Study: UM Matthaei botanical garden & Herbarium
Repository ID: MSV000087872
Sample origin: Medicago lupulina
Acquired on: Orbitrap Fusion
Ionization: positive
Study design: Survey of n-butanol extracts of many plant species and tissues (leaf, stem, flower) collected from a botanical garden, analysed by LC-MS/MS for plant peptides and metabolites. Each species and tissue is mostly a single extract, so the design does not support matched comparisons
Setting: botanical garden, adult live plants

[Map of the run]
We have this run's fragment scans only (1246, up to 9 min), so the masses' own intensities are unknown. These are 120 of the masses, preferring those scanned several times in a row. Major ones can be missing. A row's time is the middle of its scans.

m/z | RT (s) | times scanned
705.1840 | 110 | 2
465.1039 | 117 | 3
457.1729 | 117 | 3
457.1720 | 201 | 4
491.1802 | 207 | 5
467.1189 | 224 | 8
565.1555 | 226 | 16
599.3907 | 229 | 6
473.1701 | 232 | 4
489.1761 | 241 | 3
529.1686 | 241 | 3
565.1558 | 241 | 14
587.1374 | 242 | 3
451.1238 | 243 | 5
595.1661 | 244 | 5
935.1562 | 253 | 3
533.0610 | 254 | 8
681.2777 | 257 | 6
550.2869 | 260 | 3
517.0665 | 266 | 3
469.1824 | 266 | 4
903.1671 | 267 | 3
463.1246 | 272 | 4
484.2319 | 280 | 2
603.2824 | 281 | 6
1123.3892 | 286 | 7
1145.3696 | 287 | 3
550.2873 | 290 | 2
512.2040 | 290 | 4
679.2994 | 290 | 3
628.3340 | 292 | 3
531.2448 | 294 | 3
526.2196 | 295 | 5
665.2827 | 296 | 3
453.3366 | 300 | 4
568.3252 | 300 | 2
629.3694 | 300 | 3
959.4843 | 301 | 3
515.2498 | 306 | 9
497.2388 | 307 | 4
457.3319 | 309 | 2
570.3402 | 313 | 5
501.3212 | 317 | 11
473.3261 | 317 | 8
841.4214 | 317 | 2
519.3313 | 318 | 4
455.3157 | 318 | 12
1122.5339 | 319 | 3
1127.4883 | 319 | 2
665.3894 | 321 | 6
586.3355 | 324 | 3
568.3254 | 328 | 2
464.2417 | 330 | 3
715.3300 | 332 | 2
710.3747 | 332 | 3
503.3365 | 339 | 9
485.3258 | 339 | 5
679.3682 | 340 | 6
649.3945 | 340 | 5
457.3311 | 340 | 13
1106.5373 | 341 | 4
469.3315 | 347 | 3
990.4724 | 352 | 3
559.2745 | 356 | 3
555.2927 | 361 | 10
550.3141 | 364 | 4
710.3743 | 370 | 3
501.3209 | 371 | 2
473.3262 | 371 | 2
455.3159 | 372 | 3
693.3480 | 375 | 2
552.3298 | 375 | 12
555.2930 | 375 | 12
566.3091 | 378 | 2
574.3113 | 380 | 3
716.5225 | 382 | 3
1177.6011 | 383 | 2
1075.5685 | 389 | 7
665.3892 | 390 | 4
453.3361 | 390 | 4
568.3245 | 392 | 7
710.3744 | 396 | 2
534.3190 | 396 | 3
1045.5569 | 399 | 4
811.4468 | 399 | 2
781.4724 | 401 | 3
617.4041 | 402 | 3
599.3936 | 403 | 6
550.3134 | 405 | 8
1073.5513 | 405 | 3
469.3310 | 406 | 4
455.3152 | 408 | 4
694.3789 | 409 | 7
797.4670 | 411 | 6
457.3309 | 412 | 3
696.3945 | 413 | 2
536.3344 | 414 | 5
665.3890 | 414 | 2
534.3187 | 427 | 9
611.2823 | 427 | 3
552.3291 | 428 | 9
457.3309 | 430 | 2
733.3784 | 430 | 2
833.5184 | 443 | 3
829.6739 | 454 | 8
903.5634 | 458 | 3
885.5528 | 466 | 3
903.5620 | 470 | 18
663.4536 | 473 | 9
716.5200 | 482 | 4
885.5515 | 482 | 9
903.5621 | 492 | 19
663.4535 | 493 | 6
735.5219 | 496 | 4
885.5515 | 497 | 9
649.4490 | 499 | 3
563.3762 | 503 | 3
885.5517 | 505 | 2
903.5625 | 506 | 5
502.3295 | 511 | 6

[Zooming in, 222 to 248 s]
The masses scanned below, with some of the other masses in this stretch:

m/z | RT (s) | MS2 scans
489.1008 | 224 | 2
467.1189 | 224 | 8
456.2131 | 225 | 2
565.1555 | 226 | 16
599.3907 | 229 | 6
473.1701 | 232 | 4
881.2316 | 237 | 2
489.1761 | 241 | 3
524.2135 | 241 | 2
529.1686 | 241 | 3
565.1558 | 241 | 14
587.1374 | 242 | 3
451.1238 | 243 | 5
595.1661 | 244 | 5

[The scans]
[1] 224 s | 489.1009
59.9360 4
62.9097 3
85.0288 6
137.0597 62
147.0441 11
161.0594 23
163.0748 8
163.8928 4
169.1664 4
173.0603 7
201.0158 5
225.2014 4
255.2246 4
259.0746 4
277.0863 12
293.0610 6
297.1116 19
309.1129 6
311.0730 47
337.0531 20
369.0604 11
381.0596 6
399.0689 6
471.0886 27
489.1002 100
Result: Likely formula C21H22O12 ([M+Na]+, ion C21H22NaO12+). Confidence 0.95.
Fragment ions:
489.1002 C21H22NaO12+ (precursor)
471.0886 C21H20NaO11+ loss of H2O
399.0689 C18H16NaO9+ loss of C3H6O3
337.0531 C13H14NaO9+
311.0730 C12H16NaO8+
309.1129 C19H17O4+
277.0863 C18H13O3+
201.0158 C9H6NaO4+
173.0603 C11H9O2+
163.0748 C10H11O2+
161.0594 C10H9O2+
147.0441 C9H7O2+
137.0597 C8H9O2+
85.0288 C4H5O2+

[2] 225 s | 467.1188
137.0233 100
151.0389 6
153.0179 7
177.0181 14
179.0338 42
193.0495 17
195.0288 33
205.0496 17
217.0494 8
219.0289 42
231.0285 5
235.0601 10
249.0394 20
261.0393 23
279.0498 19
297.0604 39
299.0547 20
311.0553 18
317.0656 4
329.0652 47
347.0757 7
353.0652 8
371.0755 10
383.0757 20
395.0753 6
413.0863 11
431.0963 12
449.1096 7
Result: Appears at about the same time as scan 1, and the two masses fit one molecule, C21H22O12, as [M+Na]+ there and [M+H]+ here. The ion is then C21H23O12+.
Fragment ions:
449.1096 C21H21O11+ loss of H2O
431.0963 C21H19O10+ loss of 2 H2O
413.0863 C21H17O9+ loss of 3 H2O
395.0753 C21H15O8+
383.0757 C20H15O8+
371.0755 C19H15O8+
353.0652 C19H13O7+
347.0757 C17H15O8+
329.0652 C17H13O7+
317.0656 C16H13O7+
299.0547 C16H11O6+
297.0604 C13H13O8+
279.0498 C13H11O7+
261.0393 C13H9O6+
249.0394 C12H9O6+
235.0601 C12H11O5+
231.0285 C12H7O5+
219.0289 C11H7O5+
217.0494 C12H9O4+
205.0496 C11H9O4+
195.0288 C9H7O5+
193.0495 C10H9O4+
179.0338 C9H7O4+
177.0181 C9H5O4+
153.0179 C7H5O4+
151.0389 C8H7O3+
137.0233 C7H5O3+

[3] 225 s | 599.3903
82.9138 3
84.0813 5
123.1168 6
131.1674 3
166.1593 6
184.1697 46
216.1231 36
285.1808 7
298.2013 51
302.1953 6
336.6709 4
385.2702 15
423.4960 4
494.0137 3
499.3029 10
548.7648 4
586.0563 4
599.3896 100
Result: Low-mass fragments fit 166.1593 C11H20N+, 123.1168 C9H15+, 84.0813 C5H10N+. Formula candidates: C31H55N2O9+ 0.33.

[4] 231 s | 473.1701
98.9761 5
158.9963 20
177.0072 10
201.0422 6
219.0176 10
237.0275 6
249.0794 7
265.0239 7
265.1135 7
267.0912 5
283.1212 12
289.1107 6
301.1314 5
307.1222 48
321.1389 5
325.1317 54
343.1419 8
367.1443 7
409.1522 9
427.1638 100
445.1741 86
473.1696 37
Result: Reads as metal adduct ion. Confidence 0.50.

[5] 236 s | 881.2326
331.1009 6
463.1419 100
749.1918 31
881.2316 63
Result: Likely formula C37H46O23 ([M+Na]+, ion C37H46NaO23+). Confidence 0.96. Likely class: Flavonoids.
Fragment ions:
881.2316 C37H46NaO23+ (precursor)
749.1918 C32H38NaO19+
331.1009 C12H20NaO9+

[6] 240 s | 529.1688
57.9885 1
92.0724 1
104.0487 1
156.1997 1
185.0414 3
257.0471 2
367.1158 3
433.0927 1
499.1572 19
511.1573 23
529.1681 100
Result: Likely formula C25H30O11 ([M+Na]+, ion C25H30NaO11+). Confidence 0.98.
Fragment ions:
529.1681 C25H30NaO11+ (precursor)
511.1573 C25H28NaO10+ loss of H2O
499.1572 C24H28NaO10+ loss of CH2O
367.1158 C19H20NaO6+

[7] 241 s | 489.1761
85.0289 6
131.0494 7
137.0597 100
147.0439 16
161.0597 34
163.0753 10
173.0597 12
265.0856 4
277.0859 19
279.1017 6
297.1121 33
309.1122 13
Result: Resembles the [M+H-H2O]+ spectrum of Dehydrodiconiferyl alcohol 4-O-beta-D-glucopyranoside (COc1cc(C2Oc3c(OC)cc(C=CCO)cc3C2CO)ccc1OC1OC(CO)C(O)C(O)C1O, m/z 503.1912); the precursor differs by -CH2. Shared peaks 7, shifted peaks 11. That gives C25H29O10+. Treat the relationship as a lead only.
Fragment ions:
309.1122 C19H17O4+
297.1121 C18H17O4+
279.1017 C18H15O3+
277.0859 C18H13O3+
265.0856 C17H13O3+
173.0597 C11H9O2+
161.0597 C10H9O2+
147.0439 C9H7O2+
137.0597 C8H9O2+
131.0494 C9H7O+
85.0289 C4H5O2+

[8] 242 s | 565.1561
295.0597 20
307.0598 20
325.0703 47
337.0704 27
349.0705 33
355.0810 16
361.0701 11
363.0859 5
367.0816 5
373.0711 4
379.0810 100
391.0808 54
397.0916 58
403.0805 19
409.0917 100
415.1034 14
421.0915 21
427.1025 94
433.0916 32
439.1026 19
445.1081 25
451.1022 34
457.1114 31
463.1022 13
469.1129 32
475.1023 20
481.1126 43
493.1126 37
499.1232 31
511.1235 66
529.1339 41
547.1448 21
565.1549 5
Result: Ion formula C26H29O14+; adduct and structure open. Confidence 1.00. Likely class: Flavonoids.
Fragment ions:
565.1549 C26H29O14+ (precursor)
547.1448 C26H27O13+ loss of H2O
529.1339 C26H25O12+ loss of 2 H2O
511.1235 C26H23O11+ loss of 3 H2O
499.1232 C25H23O11+
493.1126 C26H21O10+
481.1126 C25H21O10+
475.1023 C26H19O9+
469.1129 C24H21O10+
463.1022 C25H19O9+
457.1114 C23H21O10+
451.1022 C24H19O9+
439.1026 C23H19O9+
433.0916 C24H17O8+
427.1025 C22H19O9+
421.0915 C23H17O8+
415.1034 C21H19O9+
403.0805 C23H15O7+
397.0916 C21H17O8+
367.0816 C20H15O7+
355.0810 C19H15O7+
337.0704 C19H13O6+
325.0703 C18H13O6+
307.0598 C18H11O5+
295.0597 C17H11O5+

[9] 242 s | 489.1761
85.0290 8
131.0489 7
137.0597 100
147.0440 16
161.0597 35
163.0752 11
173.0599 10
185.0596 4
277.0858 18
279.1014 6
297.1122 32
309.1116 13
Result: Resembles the [M+H-H2O]+ spectrum of Dehydrodiconiferyl alcohol 4-O-beta-D-glucopyranoside (COc1cc(C2Oc3c(OC)cc(C=CCO)cc3C2CO)ccc1OC1OC(CO)C(O)C(O)C1O, m/z 503.1912); the precursor differs by -CH2. 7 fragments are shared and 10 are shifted. Ion formula C25H29O10+. Treat the relationship as a lead only.
Fragment ions:
309.1116 C19H17O4+
297.1122 C18H17O4+
279.1014 C18H15O3+
277.0858 C18H13O3+
185.0596 C12H9O2+
173.0599 C11H9O2+
161.0597 C10H9O2+
147.0440 C9H7O2+
137.0597 C8H9O2+
131.0489 C9H7O+
85.0290 C4H5O2+

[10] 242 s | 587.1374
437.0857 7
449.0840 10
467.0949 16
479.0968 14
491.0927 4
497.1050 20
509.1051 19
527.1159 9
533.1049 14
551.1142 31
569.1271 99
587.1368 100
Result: Level 3: C26H28O14 | [M+Na]+ | Schaftoside or isomer | O=c1cc(-c2ccc(O)cc2)oc2c(C3OCC(O)C(O)C3O)c(O)c(C3OC(CO)C(O)C(O)C3O)c(O)c12 The isomer Isoschaftoside (O=c1cc(-c2ccc(O)cc2)oc2c(C3OC(CO)C(O)C(O)C3O)c(O)c(C3OCC(O)C(O)C3O)c(O)c12) fits about as well. Belongs to Phenylpropanoids and polyketides / Flavonoids.
Fragment ions:
587.1368 C26H28NaO14+ (precursor)
569.1271 C26H26NaO13+ loss of H2O
527.1159 C24H24NaO12+ loss of C2H4O2
509.1051 C24H22NaO11+ loss of C2H6O3
497.1050 C23H22NaO11+ loss of C3H6O3
467.0949 C22H20NaO10+
449.0840 C22H18NaO9+

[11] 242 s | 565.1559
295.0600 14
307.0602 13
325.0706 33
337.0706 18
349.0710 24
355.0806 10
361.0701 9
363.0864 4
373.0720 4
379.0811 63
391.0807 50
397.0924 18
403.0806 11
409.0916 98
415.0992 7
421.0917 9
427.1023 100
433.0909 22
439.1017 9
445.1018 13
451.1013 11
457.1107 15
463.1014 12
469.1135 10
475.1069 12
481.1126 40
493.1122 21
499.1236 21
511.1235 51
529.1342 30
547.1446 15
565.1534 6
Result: Elutes with scan 10, and the two masses fit one molecule, C26H28O14, as [M+Na]+ there and [M+H]+ here. Going by this scan only: Putatively Isoschaftoside (C26H28O14, [M+H]+): O=c1cc(-c2ccc(O)cc2)oc2c(C3OC(CO)C(O)C(O)C3O)c(O)c(C3OCC(O)C(O)C3O)c(O)c12 The spectrum does not separate it from Schaftoside (O=c1cc(-c2ccc(O)cc2)oc2c(C3OCC(O)C(O)C3O)c(O)c(C3OC(CO)C(O)C(O)C3O)c(O)c12). (Phenylpropanoids and polyketides / Flavonoids).
Fragment ions:
565.1534 C26H29O14+ (precursor)
529.1342 C26H25O12+ loss of 2 H2O
511.1235 C26H23O11+ loss of 3 H2O
499.1236 C25H23O11+
493.1122 C26H21O10+
481.1126 C25H21O10+
475.1069 C19H23O14+ loss of C7H6
469.1135 C24H21O10+
463.1014 C25H19O9+
451.1013 C24H19O9+
439.1017 C23H19O9+
433.0909 C24H17O8+
427.1023 C22H19O9+
421.0917 C23H17O8+
403.0806 C23H15O7+
397.0924 C21H17O8+
355.0806 C19H15O7+
337.0706 C19H13O6+
325.0706 C18H13O6+
307.0602 C18H11O5+
295.0600 C17H11O5+

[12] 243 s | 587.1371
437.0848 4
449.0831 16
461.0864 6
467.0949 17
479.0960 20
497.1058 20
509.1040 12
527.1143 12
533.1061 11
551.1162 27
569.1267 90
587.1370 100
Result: Comes out with scan 11, and the two masses fit one molecule, C26H28O14, as [M+H]+ there and [M+Na]+ here. Without that clue: [M+Na]+ of C26H28O14; best candidate, uncertain: Schaftoside, O=c1cc(-c2ccc(O)cc2)oc2c(C3OCC(O)C(O)C3O)c(O)c(C3OC(CO)C(O)C(O)C3O)c(O)c12. Confidence 0.62. Likely class: Flavonoids.
Ranked candidates for C26H28O14 [M+Na]+:
Schaftoside, O=c1cc(-c2ccc(O)cc2)oc2c(C3OCC(O)C(O)C3O)c(O)c(C3OC(CO)C(O)C(O)C3O)c(O)c12 62%
Isoschaftoside, O=c1cc(-c2ccc(O)cc2)oc2c(C3OC(CO)C(O)C(O)C3O)c(O)c(C3OCC(O)C(O)C3O)c(O)c12 11%
COc1ccc(-c2cc(=O)c3c(O)c(C4OCC(O)C(O)C4O)c(O)c(C4OCC(O)C(O)C4O)c3o2)cc1O 3%
other 24%
Fragment ions:
587.1370 C26H28NaO14+ (precursor)
569.1267 C26H26NaO13+ loss of H2O
527.1143 C24H24NaO12+ loss of C2H4O2
509.1040 C24H22NaO11+ loss of C2H6O3
497.1058 C23H22NaO11+ loss of C3H6O3
467.0949 C22H20NaO10+
449.0831 C22H18NaO9+
437.0848 C21H18NaO9+

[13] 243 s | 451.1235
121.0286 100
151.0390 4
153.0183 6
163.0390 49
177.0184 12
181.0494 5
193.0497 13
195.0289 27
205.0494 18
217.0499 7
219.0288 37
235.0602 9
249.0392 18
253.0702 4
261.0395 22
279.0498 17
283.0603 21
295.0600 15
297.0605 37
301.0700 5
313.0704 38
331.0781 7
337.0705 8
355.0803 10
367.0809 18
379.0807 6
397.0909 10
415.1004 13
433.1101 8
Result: [M+H]+ of C21H22O11; best candidate, uncertain: 6C-glucosyl-2-hydroxynaringenin, O=C(CC(=O)c1c(O)cc(O)c(C2OC(CO)C(O)C(O)C2O)c1O)c1ccc(O)cc1. Confidence 0.56.
Ranked candidates for C21H22O11 [M+H]+:
6C-glucosyl-2-hydroxynaringenin, O=C(CC(=O)c1c(O)cc(O)c(C2OC(CO)C(O)C(O)C2O)c1O)c1ccc(O)cc1 56%
O=C1CC(O)(c2ccc(O)cc2)Oc2c1c(O)cc(O)c2C1OC(CO)C(O)C(O)C1O 5%
other 39%
Fragment ions:
397.0909 C21H17O8+ loss of 3 H2O
379.0807 C21H15O7+
367.0809 C20H15O7+
355.0803 C19H15O7+
337.0705 C19H13O6+
313.0704 C17H13O6+
301.0700 C16H13O6+
297.0605 C13H13O8+
283.0603 C16H11O5+
279.0498 C13H11O7+
261.0395 C13H9O6+
253.0702 C12H13O6+
249.0392 C12H9O6+
235.0602 C12H11O5+
219.0288 C11H7O5+
217.0499 C12H9O4+
205.0494 C11H9O4+
195.0289 C9H7O5+
193.0497 C10H9O4+
181.0494 C9H9O4+
177.0184 C9H5O4+
163.0390 C9H7O3+
153.0183 C7H5O4+
151.0390 C8H7O3+
121.0286 C7H5O2+

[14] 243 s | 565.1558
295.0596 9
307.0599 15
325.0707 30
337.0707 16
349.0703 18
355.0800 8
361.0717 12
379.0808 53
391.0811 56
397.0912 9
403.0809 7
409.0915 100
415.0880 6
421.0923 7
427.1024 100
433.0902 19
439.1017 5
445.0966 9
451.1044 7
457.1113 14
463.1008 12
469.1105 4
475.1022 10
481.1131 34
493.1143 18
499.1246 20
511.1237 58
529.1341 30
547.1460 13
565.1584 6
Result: Appears at about the same time as scan 10, and together they fit one molecule, C26H28O14, as [M+Na]+ there and [M+H]+ here. Without that clue: Level 2: Isoschaftoside | C26H28O14 | [M+H]+ | O=c1cc(-c2ccc(O)cc2)oc2c(C3OC(CO)C(O)C(O)C3O)c(O)c(C3OCC(O)C(O)C3O)c(O)c12 Alternative with the same formula: Schaftoside (O=c1cc(-c2ccc(O)cc2)oc2c(C3OCC(O)C(O)C3O)c(O)c(C3OC(CO)C(O)C(O)C3O)c(O)c12). Belongs to Phenylpropanoids and polyketides / Flavonoids.
Fragment ions:
565.1584 C26H29O14+ (precursor)
529.1341 C26H25O12+ loss of 2 H2O
511.1237 C26H23O11+ loss of 3 H2O
499.1246 C25H23O11+
493.1143 C26H21O10+
481.1131 C25H21O10+
475.1022 C26H19O9+
463.1008 C25H19O9+
457.1113 C23H21O10+
445.0966 C18H21O13+
439.1017 C23H19O9+
427.1024 C22H19O9+
421.0923 C23H17O8+
415.0880 C17H19O12+
403.0809 C23H15O7+
355.0800 C19H15O7+
337.0707 C19H13O6+
325.0707 C18H13O6+
307.0599 C18H11O5+
295.0596 C17H11O5+

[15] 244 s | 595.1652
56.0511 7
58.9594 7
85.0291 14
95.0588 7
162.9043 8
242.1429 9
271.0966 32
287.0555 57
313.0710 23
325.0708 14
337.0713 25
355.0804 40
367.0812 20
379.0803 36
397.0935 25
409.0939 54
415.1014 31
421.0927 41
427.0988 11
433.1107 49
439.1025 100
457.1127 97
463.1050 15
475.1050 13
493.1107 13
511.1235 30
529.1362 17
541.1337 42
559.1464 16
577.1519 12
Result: Formula C27H30O15, ion [M+H]+. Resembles Vicenin 2 (O=c1cc(-c2ccc(O)cc2)oc2c(C3OC(CO)C(O)C(O)C3O)c(O)c(C3OC(CO)C(O)C(O)C3O)c(O)c12) but not peak for peak; possibly an isomer. Compound class: Phenylpropanoids and polyketides > Flavonoids.
Fragment ions:
559.1464 C27H27O13+ loss of 2 H2O
541.1337 C27H25O12+ loss of 3 H2O
529.1362 C26H25O12+
511.1235 C26H23O11+
457.1127 C23H21O10+
355.0804 C19H15O7+
337.0713 C19H13O6+
325.0708 C18H13O6+
287.0555 C15H11O6+

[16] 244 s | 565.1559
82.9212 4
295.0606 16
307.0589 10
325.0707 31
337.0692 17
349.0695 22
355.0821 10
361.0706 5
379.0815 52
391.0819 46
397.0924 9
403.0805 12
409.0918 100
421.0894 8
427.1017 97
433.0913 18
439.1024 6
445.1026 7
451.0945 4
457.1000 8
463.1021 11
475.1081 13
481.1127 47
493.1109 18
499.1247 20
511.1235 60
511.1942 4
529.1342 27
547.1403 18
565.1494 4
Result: Comes out with scan 10, and the two masses fit one molecule, C26H28O14, as [M+Na]+ there and [M+H]+ here. Going by this scan only: Neutral formula C26H28O14 ([M+H]+); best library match Isoschaftoside, SMILES O=c1cc(-c2ccc(O)cc2)oc2c(C3OC(CO)C(O)C(O)C3O)c(O)c(C3OCC(O)C(O)C3O)c(O)c12. Could also be Schaftoside (O=c1cc(-c2ccc(O)cc2)oc2c(C3OCC(O)C(O)C3O)c(O)c(C3OC(CO)C(O)C(O)C3O)c(O)c12). (Phenylpropanoids and polyketides / Flavonoids).
Fragment ions:
529.1342 C26H25O12+ loss of 2 H2O
511.1235 C26H23O11+ loss of 3 H2O
499.1247 C25H23O11+
481.1127 C25H21O10+
475.1081 C19H23O14+ loss of C7H6
463.1021 C25H19O9+
457.1000 C19H21O13+
439.1024 C23H19O9+
433.0913 C24H17O8+
427.1017 C22H19O9+
403.0805 C23H15O7+
355.0821 C19H15O7+
325.0707 C18H13O6+
295.0606 C17H11O5+

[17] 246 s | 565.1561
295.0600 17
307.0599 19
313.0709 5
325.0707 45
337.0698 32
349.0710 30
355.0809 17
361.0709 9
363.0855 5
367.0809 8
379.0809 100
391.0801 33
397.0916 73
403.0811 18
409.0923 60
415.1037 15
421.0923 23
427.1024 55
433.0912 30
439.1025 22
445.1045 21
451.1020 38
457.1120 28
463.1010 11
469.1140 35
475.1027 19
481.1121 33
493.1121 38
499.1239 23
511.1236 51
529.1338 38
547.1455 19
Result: Elutes with scan 10, and together they fit one molecule, C26H28O14, as [M+Na]+ there and [M+H]+ here. From this scan alone: Level 2: Isoschaftoside | C26H28O14 | [M+H]+ | C1(CO)OC(c2c(O)c(C3OCC(O)C(O)C3O)c(O)c3c(=O)cc(-c4ccc(O)cc4)oc23)C(O)C(O)C1O Ambiguous: Schaftoside (O=c1cc(-c2ccc(O)cc2)oc2c(C3OCC(O)C(O)C3O)c(O)c(C3OC(CO)C(O)C(O)C3O)c(O)c12) fits too. Compound class: Phenylpropanoids and polyketides > Flavonoids.
Fragment ions:
529.1338 C26H25O12+ loss of 2 H2O
511.1236 C26H23O11+ loss of 3 H2O
499.1239 C25H23O11+
493.1121 C26H21O10+
481.1121 C25H21O10+
475.1027 C26H19O9+
469.1140 C24H21O10+
463.1010 C25H19O9+
457.1120 C23H21O10+
451.1020 C24H19O9+
439.1025 C23H19O9+
433.0912 C24H17O8+
427.1024 C22H19O9+
421.0923 C23H17O8+
415.1037 C21H19O9+
403.0811 C23H15O7+
397.0916 C21H17O8+
367.0809 C20H15O7+
355.0809 C19H15O7+
337.0698 C19H13O6+
325.0707 C18H13O6+
307.0599 C18H11O5+
295.0600 C17H11O5+

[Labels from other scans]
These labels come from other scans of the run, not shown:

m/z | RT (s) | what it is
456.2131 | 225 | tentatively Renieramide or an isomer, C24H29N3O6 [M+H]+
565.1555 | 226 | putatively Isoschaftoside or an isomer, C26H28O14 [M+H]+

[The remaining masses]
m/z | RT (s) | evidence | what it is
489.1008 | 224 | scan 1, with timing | probably [M+Na]+ of the molecule that gives 467.1189 (C21H22O12)
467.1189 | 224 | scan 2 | probably C21H22O12 [M+H]+
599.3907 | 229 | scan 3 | unknown
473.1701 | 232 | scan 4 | probably a metal adduct ion
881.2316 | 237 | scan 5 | probably C37H46O23 [M+Na]+
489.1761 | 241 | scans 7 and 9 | C25H29O10+
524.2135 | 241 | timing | probably [M+NH4]+ of the molecule that gives 529.1686 (C25H30O11)
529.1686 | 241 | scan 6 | probably C25H30O11 [M+Na]+
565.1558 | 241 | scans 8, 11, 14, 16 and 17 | putatively Isoschaftoside or an isomer, C26H28O14 [M+H]+
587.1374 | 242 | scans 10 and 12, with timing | tentatively Schaftoside or an isomer, C26H28O14 [M+Na]+, though it may just be [M+Na]+ of the molecule that gives 565.1558 (putatively Isoschaftoside or an isomer)
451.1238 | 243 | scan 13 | tentatively 6C-glucosyl-2-hydroxynaringenin, C21H22O11 [M+H]+
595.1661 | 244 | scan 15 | tentatively Vicenin 2 or an isomer, C27H30O15 [M+H]+

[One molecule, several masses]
- At 224 s, 2 masses probably come from one molecule, C21H22O12: 467.1189 [M+H]+ and 489.1008 [M+Na]+.
- At 241 s, 2 masses probably come from one molecule, C25H30O11: 529.1686 [M+Na]+ and 524.2135 [M+NH4]+.